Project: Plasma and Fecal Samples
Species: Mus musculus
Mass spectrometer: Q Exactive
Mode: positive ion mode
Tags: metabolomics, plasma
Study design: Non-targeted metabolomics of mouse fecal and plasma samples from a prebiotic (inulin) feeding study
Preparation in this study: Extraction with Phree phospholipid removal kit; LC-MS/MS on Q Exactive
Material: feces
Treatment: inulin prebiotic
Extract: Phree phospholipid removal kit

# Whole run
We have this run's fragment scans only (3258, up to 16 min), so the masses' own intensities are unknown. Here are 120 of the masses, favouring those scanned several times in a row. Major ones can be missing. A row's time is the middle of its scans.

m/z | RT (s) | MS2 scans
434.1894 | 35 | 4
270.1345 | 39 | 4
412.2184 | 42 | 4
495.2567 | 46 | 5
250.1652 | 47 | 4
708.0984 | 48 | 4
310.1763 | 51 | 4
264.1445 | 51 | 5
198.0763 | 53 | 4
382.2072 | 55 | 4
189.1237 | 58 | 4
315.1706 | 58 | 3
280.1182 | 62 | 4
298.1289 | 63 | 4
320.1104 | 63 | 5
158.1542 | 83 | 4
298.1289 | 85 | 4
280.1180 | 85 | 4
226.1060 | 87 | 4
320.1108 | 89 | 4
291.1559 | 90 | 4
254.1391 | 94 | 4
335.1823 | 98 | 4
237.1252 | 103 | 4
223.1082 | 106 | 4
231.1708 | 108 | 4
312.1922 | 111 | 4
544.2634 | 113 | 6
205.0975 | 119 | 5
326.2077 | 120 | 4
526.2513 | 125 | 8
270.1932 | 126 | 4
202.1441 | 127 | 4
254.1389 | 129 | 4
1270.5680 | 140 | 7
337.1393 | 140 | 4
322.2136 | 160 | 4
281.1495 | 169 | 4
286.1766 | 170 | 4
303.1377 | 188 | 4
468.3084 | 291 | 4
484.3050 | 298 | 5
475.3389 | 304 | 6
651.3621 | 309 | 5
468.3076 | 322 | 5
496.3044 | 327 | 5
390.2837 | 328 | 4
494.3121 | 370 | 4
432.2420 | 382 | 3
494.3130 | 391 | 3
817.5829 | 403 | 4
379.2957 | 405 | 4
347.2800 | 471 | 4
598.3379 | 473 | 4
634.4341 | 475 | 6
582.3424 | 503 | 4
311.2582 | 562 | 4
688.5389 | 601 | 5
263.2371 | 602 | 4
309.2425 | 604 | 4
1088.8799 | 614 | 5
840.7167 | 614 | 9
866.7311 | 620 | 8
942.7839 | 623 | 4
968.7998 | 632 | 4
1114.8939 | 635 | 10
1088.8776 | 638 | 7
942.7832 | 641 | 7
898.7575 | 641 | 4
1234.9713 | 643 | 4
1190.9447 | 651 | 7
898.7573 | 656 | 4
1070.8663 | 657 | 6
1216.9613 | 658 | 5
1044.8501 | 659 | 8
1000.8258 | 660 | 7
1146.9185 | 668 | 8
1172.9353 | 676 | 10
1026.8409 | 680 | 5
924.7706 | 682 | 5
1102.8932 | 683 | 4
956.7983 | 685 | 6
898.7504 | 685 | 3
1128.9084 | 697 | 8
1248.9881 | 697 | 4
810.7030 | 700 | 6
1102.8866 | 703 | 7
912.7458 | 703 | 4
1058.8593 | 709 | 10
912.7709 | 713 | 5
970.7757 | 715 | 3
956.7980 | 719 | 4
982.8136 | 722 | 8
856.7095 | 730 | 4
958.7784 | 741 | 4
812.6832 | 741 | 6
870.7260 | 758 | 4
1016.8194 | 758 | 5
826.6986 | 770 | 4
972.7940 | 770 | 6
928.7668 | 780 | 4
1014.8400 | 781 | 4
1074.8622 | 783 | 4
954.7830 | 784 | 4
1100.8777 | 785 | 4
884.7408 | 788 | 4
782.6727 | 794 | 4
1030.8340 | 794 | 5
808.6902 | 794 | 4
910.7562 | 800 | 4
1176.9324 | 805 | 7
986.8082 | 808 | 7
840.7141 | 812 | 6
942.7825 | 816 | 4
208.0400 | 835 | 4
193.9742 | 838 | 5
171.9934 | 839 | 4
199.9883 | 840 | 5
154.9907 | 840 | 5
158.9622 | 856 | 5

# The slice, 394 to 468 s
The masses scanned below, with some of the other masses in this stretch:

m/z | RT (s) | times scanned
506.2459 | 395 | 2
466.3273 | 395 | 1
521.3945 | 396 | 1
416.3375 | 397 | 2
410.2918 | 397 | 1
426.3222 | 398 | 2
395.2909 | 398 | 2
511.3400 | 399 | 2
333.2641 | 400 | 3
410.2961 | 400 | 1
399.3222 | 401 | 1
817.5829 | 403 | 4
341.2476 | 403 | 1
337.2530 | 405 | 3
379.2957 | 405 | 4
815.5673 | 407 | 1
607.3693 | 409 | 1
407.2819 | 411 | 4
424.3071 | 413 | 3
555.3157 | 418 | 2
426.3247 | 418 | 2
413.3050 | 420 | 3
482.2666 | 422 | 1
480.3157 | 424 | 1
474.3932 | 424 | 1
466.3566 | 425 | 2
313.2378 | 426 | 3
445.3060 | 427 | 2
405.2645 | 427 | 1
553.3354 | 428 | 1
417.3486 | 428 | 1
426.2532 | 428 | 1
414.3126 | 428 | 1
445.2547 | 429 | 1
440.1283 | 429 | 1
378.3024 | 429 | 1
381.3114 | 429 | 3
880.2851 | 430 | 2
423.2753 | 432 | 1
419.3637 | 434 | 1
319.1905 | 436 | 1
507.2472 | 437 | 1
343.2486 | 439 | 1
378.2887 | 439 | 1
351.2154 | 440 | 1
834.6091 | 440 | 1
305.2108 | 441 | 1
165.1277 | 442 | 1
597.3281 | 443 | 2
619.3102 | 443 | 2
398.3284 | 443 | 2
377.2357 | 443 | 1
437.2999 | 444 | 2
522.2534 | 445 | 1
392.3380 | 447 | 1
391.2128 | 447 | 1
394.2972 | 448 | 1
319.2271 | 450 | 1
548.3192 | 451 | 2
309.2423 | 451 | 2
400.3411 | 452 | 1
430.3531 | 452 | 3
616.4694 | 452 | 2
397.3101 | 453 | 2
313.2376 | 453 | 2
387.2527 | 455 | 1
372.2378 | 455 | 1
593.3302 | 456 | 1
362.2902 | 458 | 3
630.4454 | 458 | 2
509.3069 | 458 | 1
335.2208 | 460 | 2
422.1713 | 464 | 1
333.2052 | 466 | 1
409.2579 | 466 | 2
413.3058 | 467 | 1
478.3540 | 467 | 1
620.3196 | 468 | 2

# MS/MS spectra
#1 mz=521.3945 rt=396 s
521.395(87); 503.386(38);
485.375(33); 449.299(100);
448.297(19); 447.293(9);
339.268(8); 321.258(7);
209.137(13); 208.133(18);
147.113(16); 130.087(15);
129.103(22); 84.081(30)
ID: Tentative composition C30H53N2O5+. A better scan would help confirm this.
Peak assignments: 521.395 = precursor; 503.386 = C30H51N2O4+; 485.375 = C30H49N2O3+; 208.133 = C12H18NO2+; 147.113 = C6H15N2O2+; 130.087 = C6H12NO2+; 129.103 = C6H13N2O+; 84.081 = C5H10N+

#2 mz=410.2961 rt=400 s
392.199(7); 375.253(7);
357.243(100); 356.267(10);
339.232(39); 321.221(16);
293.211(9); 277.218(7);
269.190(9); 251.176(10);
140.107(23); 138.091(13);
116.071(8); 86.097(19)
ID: Low-mass fragments fit 116.071 C5H10NO2+, 86.097 C5H12N+. Often a marker: 86.097 (leucine or isoleucine immonium); isomers are possible.

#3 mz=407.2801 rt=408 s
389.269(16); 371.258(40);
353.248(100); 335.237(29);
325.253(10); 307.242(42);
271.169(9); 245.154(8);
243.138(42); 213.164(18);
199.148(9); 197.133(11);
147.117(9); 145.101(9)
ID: C24H38O5, seen as [M+H]+. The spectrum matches 3-alpha-7-beta-12-keto, CC(CCC(=O)O)C1CCC2C3C(O)CC4CC(O)CCC4(C)C3CC(=O)C12C (MSI level 2).
Peak assignments: 389.269 = C24H37O4+; 371.258 = C24H35O3+; 353.248 = C24H33O2+; 335.237 = C24H31O+; 325.253 = C23H33O+; 307.242 = C23H31+; 245.154 = C16H21O2+; 213.164 = C16H21+; 199.148 = C15H19+; 197.133 = C15H17+; 147.117 = C11H15+; 145.101 = C11H13+

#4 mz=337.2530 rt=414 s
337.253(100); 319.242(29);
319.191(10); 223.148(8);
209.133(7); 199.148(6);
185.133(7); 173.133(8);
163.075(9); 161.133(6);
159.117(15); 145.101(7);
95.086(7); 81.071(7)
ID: Tentative composition C24H33O+. Possibly formed in the source.
Peak assignments: 337.253 = precursor; 319.242 = C24H31+; 223.148 = C17H19+; 209.133 = C16H17+; 199.148 = C15H19+; 185.133 = C14H17+; 173.133 = C13H17+; 161.133 = C12H17+; 159.117 = C12H15+; 145.101 = C11H13+; 95.086 = C7H11+; 81.071 = C6H9+

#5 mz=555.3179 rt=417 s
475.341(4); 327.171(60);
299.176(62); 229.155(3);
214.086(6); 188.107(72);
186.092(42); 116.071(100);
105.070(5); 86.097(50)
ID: Tentative formulas, best first: C30H43N4O6+, score 0.11. Low-mass fragments fit 116.071 C5H10NO2+, 86.097 C5H12N+. Often a marker: 86.097 (leucine or isoleucine immonium); isomers are possible.

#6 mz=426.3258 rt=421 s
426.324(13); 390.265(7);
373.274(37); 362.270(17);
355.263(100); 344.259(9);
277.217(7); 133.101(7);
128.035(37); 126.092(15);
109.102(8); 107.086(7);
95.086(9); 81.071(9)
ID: Low-mass fragments fit 133.101 C10H13+, 128.035 C5H6NO3+, 126.092 C7H12NO+, 109.102 C8H13+, 107.086 C8H11+, 95.086 C7H11+, 81.071 C6H9+.

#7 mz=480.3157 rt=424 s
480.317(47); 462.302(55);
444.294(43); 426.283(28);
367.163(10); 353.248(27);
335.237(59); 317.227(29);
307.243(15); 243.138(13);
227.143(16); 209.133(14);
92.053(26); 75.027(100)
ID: Likely formula C27H45NO4S ([M+H]+, ion C27H46NO4S+).
Chance of each structure for C27H45NO4S [M+H]+: 14% CSCCNC(=O)CCC(C)C1CCC2C3C(O)CC4CC(O)CCC4(C)C3CC(=O)C12C (in silico); 86% something else
Peak assignments: 480.317 = precursor; 444.294 = C27H42NO2S+; 426.283 = C27H40NOS+; 353.248 = C24H33O2+; 335.237 = C24H31O+; 317.227 = C24H29+; 243.138 = C16H19O2+; 227.143 = C16H19O+; 209.133 = C16H17+; 92.053 = C3H10NS+; 75.027 = C3H7S+

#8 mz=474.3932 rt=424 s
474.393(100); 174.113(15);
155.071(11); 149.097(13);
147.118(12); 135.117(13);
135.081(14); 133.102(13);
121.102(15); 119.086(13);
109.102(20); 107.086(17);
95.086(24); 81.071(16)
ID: Composition C30H52NO3+; not identified further.
Peak assignments: 474.393 = precursor; 174.113 = C8H16NO3+; 155.071 = C8H11O3+; 149.097 = C10H13O+; 147.118 = C11H15+; 135.117 = C10H15+; 135.081 = C9H11O+; 133.102 = C10H13+; 121.102 = C9H13+; 119.086 = C9H11+; 109.102 = C8H13+; 107.086 = C8H11+; 95.086 = C7H11+; 81.071 = C6H9+

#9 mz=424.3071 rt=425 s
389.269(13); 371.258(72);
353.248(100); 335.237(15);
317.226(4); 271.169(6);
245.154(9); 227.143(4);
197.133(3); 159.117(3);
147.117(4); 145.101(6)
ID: This mass peaks at the same time as that of scan 3, and together they fit one molecule, C24H38O5, as [M+H]+ there and [M+NH4]+ here. Without that clue: Likely CC(CCC(=O)O)C1CCC2C3C(=O)C(O)C4CC(O)CCC4(C)C3CCC12C or a close isomer (C24H38O5, [M+NH4]+).
Chance of each structure for C24H38O5 [M+NH4]+: 14% CC(CCC(=O)O)C1CCC2C3C(=O)C(O)C4CC(O)CCC4(C)C3CCC12C; 86% something else
Peak assignments: 389.269 = C24H37O4+; 371.258 = C24H35O3+; 353.248 = C24H33O2+; 335.237 = C24H31O+; 145.101 = C11H13+

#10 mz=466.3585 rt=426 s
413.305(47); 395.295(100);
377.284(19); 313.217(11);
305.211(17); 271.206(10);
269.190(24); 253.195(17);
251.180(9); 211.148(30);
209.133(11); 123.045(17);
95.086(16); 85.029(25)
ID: Low-mass fragments fit 123.045 C7H7O2+, 95.086 C7H11+, 85.029 C4H5O2+.

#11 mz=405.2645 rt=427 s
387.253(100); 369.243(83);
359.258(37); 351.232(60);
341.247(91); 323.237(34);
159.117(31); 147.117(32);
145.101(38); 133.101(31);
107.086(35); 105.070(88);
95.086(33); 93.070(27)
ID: Level 3: related to the [M+H-H2O]+ ion of cholic acid, CC(CCC(=O)O)C1CCC2C3C(O)CC4CC(O)CCC4(C)C3CC(O)C12C, with +O -H2 (+13.9793 Da). That gives C24H37O5+. The formula is firmer than the structure.
Peak assignments: 387.253 = C24H35O4+; 369.243 = C24H33O3+; 351.232 = C24H31O2+; 323.237 = C23H31O+; 159.117 = C12H15+; 147.117 = C11H15+; 145.101 = C11H13+; 133.101 = C10H13+; 107.086 = C8H11+; 105.070 = C8H9+; 95.086 = C7H11+; 93.070 = C7H9+

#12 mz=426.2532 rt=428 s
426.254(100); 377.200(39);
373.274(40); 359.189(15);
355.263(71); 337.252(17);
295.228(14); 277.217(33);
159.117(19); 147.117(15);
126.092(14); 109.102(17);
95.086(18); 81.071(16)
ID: Tentative composition C19H40NO7S+.
Peak assignments: 426.254 = precursor; 377.200 = C18H33O6S+; 359.189 = C18H31O5S+; 295.228 = C18H31O3+; 277.217 = C18H29O2+; 159.117 = C12H15+; 147.117 = C11H15+; 109.102 = C8H13+; 95.086 = C7H11+; 81.071 = C6H9+

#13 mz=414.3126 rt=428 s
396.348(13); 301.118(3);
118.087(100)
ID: Tentative formulas, best first: C25H40N3O2+, score 0.17. Low-mass fragments fit 118.087 C5H12NO2+.

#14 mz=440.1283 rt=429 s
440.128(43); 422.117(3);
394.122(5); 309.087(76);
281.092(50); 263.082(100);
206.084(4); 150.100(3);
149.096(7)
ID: Likely formula C22H21N3O5S ([M+H]+, ion C22H22N3O5S+).
Chance of each structure for C22H21N3O5S [M+H]+: 18% CSCCC(NC(=O)c1cc2c([nH]c3ccccc32)c(-c2ccc(CO)o2)n1)C(=O)O (in silico); 82% something else
Peak assignments: 440.128 = precursor; 394.122 = C21H20N3O3S+; 309.087 = C17H13N2O4+; 281.092 = C16H13N2O3+; 263.082 = C16H11N2O2+; 149.096 = C10H13O+

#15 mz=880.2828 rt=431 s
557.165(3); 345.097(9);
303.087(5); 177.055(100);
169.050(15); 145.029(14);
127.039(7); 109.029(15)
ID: Tentatively COc1cc(C=CC(=O)OCC2OC(COC(C)=O)(OC3OC(COC(C)=O)C(O)C(OC(C)=O)C3OC(C)=O)C(OC(=O)C=Cc3ccc(O)c(OC)c3)C2O)ccc1O or a related isomer (C40H46O21, [M+NH4]+). Likely class: Carboxylic acids and derivatives.
Peak assignments: 345.097 = C18H17O7+; 303.087 = C16H15O6+; 177.055 = C10H9O3+; 169.050 = C8H9O4+; 145.029 = C9H5O2+; 127.039 = C6H7O3+; 109.029 = C6H5O2+

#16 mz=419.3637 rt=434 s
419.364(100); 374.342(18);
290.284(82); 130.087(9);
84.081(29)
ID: Likely formula C26H46N2O2 ([M+H]+, ion C26H47N2O2+).
Chance of each structure for C26H46N2O2 [M+H]+: 10% CCCCCC=CCC=CCC=CCC=CCCCCNC(CCCCN)C(=O)O (in silico); 7% CCCCCC=CCC=CCC=CCC=CCCCCNCCCCC(N)C(=O)O (in silico); 83% something else
Peak assignments: 419.364 = precursor; 374.342 = C25H44NO+; 290.284 = C20H36N+; 130.087 = C6H12NO2+; 84.081 = C5H10N+

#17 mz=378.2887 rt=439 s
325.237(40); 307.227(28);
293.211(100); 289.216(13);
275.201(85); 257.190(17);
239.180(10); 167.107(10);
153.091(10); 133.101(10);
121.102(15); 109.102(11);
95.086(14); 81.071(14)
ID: Low-mass fragments fit 133.101 C10H13+, 121.102 C9H13+, 109.102 C8H13+, 95.086 C7H11+, 81.071 C6H9+.

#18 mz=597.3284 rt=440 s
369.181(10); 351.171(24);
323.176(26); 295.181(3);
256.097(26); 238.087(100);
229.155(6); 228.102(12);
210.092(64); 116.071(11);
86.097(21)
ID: Low-mass fragments fit 116.071 C5H10NO2+, 86.097 C5H12N+. Often a marker: 86.097 (leucine or isoleucine immonium); isomers are possible.

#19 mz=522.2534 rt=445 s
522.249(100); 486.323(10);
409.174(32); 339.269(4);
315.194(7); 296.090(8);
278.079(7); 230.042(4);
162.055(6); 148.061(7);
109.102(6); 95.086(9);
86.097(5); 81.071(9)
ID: Low-mass fragments fit 109.102 C8H13+, 95.086 C7H11+, 86.097 C5H12N+, 81.071 C6H9+.

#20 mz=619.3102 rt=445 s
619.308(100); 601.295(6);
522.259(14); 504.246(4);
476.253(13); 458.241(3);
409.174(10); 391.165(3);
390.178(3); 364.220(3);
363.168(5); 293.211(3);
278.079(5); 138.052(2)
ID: No annotation.

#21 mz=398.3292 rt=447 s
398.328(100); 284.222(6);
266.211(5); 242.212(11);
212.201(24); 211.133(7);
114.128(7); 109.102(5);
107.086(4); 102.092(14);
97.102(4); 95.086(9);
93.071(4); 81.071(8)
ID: Tentative composition C23H44NO4+.
Peak assignments: 398.328 = precursor; 284.222 = C16H30NO3+; 266.211 = C16H28NO2+; 242.212 = C14H28NO2+; 212.201 = C13H26NO+; 211.133 = C12H19O3+; 114.128 = C7H16N+; 109.102 = C8H13+; 107.086 = C8H11+; 102.092 = C5H12NO+; 97.102 = C7H13+; 95.086 = C7H11+; 93.071 = C7H9+; 81.071 = C6H9+

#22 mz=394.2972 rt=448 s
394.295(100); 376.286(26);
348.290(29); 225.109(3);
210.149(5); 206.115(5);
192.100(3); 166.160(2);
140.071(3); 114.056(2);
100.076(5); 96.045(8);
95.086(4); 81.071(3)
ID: Tentative composition C23H40NO4+.
Peak assignments: 394.295 = precursor; 376.286 = C23H38NO3+; 348.290 = C22H38NO2+; 210.149 = C12H20NO2+; 166.160 = C11H20N+; 140.071 = C7H10NO2+; 114.056 = C5H8NO2+; 100.076 = C5H10NO+; 96.045 = C5H6NO+; 95.086 = C7H11+; 81.071 = C6H9+

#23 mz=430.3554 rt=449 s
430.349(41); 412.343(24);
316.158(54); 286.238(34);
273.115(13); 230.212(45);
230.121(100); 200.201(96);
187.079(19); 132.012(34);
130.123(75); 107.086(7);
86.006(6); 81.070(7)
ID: Low-mass fragments fit 130.123 C7H16NO+, 107.086 C8H11+, 81.070 C6H9+.

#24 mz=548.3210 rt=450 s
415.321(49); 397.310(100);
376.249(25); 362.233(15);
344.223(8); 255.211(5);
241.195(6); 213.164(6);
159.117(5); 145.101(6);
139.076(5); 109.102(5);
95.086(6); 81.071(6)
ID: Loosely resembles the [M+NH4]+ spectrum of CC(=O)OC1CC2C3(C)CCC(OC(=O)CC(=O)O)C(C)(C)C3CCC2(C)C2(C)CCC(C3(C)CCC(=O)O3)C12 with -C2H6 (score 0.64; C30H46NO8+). Tentative formulas, best first: C30H46NO8+, score 0.43. Low-mass fragments fit 159.117 C12H15+, 145.101 C11H13+, 95.086 C7H11+, 81.071 C6H9+.

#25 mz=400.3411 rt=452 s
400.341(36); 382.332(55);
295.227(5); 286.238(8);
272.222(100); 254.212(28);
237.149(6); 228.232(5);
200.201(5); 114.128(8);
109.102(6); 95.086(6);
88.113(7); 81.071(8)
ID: Composition C23H46NO4+; not identified further.
Peak assignments: 400.341 = precursor; 382.332 = C23H44NO3+; 286.238 = C16H32NO3+; 272.222 = C15H30NO3+; 254.212 = C15H28NO2+; 228.232 = C14H30NO+; 200.201 = C12H26NO+; 114.128 = C7H16N+; 109.102 = C8H13+; 95.086 = C7H11+; 88.113 = C5H14N+; 81.071 = C6H9+

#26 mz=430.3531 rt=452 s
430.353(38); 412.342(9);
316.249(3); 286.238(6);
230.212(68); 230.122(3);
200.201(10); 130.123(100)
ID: Tentative composition C24H48NO5+. A better scan would help confirm this.
Peak assignments: 430.353 = precursor; 412.342 = C24H46NO4+; 286.238 = C16H32NO3+; 230.212 = C13H28NO2+; 200.201 = C12H26NO+; 130.123 = C7H16NO+

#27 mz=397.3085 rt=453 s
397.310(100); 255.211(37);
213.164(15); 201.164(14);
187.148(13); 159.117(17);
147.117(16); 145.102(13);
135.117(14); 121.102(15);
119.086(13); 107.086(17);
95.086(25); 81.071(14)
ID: Composition C27H41O2+; not identified further.
Peak assignments: 397.310 = precursor; 255.211 = C19H27+; 213.164 = C16H21+; 201.164 = C15H21+; 187.148 = C14H19+; 159.117 = C12H15+; 147.117 = C11H15+; 145.102 = C11H13+; 135.117 = C10H15+; 121.102 = C9H13+; 119.086 = C9H11+; 107.086 = C8H11+; 95.086 = C7H11+; 81.071 = C6H9+

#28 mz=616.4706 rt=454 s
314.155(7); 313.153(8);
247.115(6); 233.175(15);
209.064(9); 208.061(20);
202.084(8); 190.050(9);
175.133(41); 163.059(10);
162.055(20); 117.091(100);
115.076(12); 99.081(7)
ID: Low-mass fragments fit 117.091 C6H13O2+, 115.076 C6H11O2+, 99.081 C6H11O+.

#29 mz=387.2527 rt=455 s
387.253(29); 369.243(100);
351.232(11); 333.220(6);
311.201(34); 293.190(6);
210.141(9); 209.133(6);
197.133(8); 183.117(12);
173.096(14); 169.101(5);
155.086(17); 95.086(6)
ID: Level 3: related to the [M+H]+ ion of a known compound, CC(CCC(=O)O)C1CCC2C3C(=O)CC4CC(=O)CCC4(C)C3CCC12C, with -H2 (-2.0157 Da). That gives C24H34O4 ([M+H]+). The link is tentative.
Peak assignments: 387.253 = precursor; 369.243 = C24H33O3+; 351.232 = C24H31O2+; 311.201 = C21H27O2+; 293.190 = C21H25O+; 209.133 = C16H17+; 197.133 = C15H17+; 183.117 = C14H15+; 173.096 = C12H13O+; 169.101 = C13H13+; 155.086 = C12H11+; 95.086 = C7H11+

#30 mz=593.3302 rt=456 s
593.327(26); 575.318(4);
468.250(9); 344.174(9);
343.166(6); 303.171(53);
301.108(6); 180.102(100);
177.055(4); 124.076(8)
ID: Tentatively Urobilinogen, CCC1=C(C)C(Cc2[nH]c(Cc3[nH]c(CC4NC(=O)C(C)=C4CC)c(C)c3CCC(=O)O)c(CCC(=O)O)c2C)NC1=O (C33H44N4O6, [M+H]+).
Chance of each structure for C33H44N4O6 [M+H]+: 69% Urobilinogen, CCC1=C(C)C(Cc2[nH]c(Cc3[nH]c(CC4NC(=O)C(C)=C4CC)c(C)c3CCC(=O)O)c(CCC(=O)O)c2C)NC1=O; 6% CCC1=C(C)C(Cc2[nH]c(Cc3[nH]c(CC4NC(=O)C(CC)=C4C)c(C)c3CCC(=O)O)c(CCC(=O)O)c2C)NC1=O; 25% something else
Peak assignments: 468.250 = C26H34N3O5+; 343.166 = C19H23N2O4+; 303.171 = C17H23N2O3+; 301.108 = C17H17O5+; 180.102 = C10H14NO2+; 124.076 = C7H10NO+

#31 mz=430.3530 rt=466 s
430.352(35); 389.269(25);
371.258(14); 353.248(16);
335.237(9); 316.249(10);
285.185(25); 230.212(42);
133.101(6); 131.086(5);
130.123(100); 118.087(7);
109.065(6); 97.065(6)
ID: Tentative composition C24H48NO5+.
Peak assignments: 430.352 = precursor; 316.249 = C17H34NO4+; 230.212 = C13H28NO2+; 133.101 = C10H13+; 131.086 = C10H11+; 130.123 = C7H16NO+; 118.087 = C5H12NO2+; 109.065 = C7H9O+; 97.065 = C6H9O+

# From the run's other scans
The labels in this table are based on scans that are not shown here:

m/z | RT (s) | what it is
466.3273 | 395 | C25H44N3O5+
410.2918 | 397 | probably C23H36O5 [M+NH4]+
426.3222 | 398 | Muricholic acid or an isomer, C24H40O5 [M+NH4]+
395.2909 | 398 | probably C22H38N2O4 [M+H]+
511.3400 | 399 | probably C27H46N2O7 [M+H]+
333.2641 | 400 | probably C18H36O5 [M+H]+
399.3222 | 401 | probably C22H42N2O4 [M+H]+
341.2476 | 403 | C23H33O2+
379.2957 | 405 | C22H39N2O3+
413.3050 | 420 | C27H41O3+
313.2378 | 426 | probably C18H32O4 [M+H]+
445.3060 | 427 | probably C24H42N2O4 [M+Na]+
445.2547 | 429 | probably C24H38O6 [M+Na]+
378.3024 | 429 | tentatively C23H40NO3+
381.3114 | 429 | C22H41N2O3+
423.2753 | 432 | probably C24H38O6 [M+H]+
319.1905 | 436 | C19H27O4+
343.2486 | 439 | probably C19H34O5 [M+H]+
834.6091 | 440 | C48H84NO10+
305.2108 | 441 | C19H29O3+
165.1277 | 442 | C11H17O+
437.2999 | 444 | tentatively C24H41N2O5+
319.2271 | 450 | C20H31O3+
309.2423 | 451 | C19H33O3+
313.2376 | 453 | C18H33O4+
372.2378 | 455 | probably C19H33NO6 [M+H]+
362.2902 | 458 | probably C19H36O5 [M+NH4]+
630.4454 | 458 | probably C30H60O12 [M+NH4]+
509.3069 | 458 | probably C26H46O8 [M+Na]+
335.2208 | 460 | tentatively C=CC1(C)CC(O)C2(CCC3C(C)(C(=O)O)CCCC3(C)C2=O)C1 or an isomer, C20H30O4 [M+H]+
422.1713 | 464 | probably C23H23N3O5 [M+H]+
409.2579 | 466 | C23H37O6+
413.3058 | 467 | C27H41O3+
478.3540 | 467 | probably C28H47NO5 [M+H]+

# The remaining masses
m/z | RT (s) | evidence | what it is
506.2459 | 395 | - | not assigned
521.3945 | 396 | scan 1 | tentatively C30H53N2O5+
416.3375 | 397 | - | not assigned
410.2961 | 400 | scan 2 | not assigned
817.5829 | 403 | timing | probably [2M+H]+ of the molecule that gives 426.3222 (Muricholic acid or an isomer)
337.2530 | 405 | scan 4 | tentatively C24H33O+
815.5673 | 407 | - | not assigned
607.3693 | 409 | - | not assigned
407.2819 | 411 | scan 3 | putatively 3-alpha-7-beta-12-keto, C24H38O5 [M+H]+
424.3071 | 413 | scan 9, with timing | likely CC(CCC(=O)O)C1CCC2C3C(=O)C(O)C4CC(O)CCC4(C)C3CCC12C or an isomer, C24H38O5 [M+NH4]+, though it may just be [M+NH4]+ of the molecule that gives 407.2819 (putatively 3-alpha-7-beta-12-keto)
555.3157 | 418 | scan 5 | not assigned
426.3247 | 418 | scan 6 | not assigned
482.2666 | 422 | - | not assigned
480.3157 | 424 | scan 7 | probably C27H45NO4S [M+H]+
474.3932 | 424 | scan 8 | C30H52NO3+
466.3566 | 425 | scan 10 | not assigned
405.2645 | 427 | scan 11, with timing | probably [M+H-H2O]+ of the molecule that gives 423.2753 (C24H38O6)
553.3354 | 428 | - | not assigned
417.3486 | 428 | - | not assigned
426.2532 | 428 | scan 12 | tentatively C19H40NO7S+
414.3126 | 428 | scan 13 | not assigned
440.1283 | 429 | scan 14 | probably C22H21N3O5S [M+H]+
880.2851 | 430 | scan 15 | tentatively COc1cc(C=CC(=O)OCC2OC(COC(C)=O)(OC3OC(COC(C)=O)C(O)C(OC(C)=O)C3OC(C)=O)C(OC(=O)C=Cc3ccc(O)c(OC)c3)C2O)ccc1O or an isomer, C40H46O21 [M+NH4]+
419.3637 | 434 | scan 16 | probably C26H46N2O2 [M+H]+
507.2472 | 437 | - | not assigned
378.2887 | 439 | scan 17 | not assigned
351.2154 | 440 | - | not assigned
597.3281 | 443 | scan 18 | not assigned
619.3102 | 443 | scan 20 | not assigned
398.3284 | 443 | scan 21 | tentatively C23H44NO4+
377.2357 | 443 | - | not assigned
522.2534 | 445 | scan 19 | not assigned
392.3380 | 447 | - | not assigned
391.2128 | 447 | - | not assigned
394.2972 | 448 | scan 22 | tentatively C23H40NO4+
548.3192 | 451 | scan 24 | not assigned
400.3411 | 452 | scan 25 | C23H46NO4+
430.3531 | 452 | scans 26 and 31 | tentatively C24H48NO5+
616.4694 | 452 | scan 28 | not assigned
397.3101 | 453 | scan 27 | C27H41O2+
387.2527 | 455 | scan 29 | probably C24H34O4 [M+H]+
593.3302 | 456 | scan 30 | tentatively Urobilinogen, C33H44N4O6 [M+H]+
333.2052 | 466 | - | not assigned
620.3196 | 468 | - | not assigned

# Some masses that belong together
- At 398 s, 2 masses probably come from one molecule, Muricholic acid or an isomer (C24H40O5): 426.3222 [M+NH4]+ and 817.5829 [2M+H]+.
- At 432 s, 2 masses probably come from one molecule, C24H38O6: 423.2753 [M+H]+ and 405.2645 [M+H-H2O]+.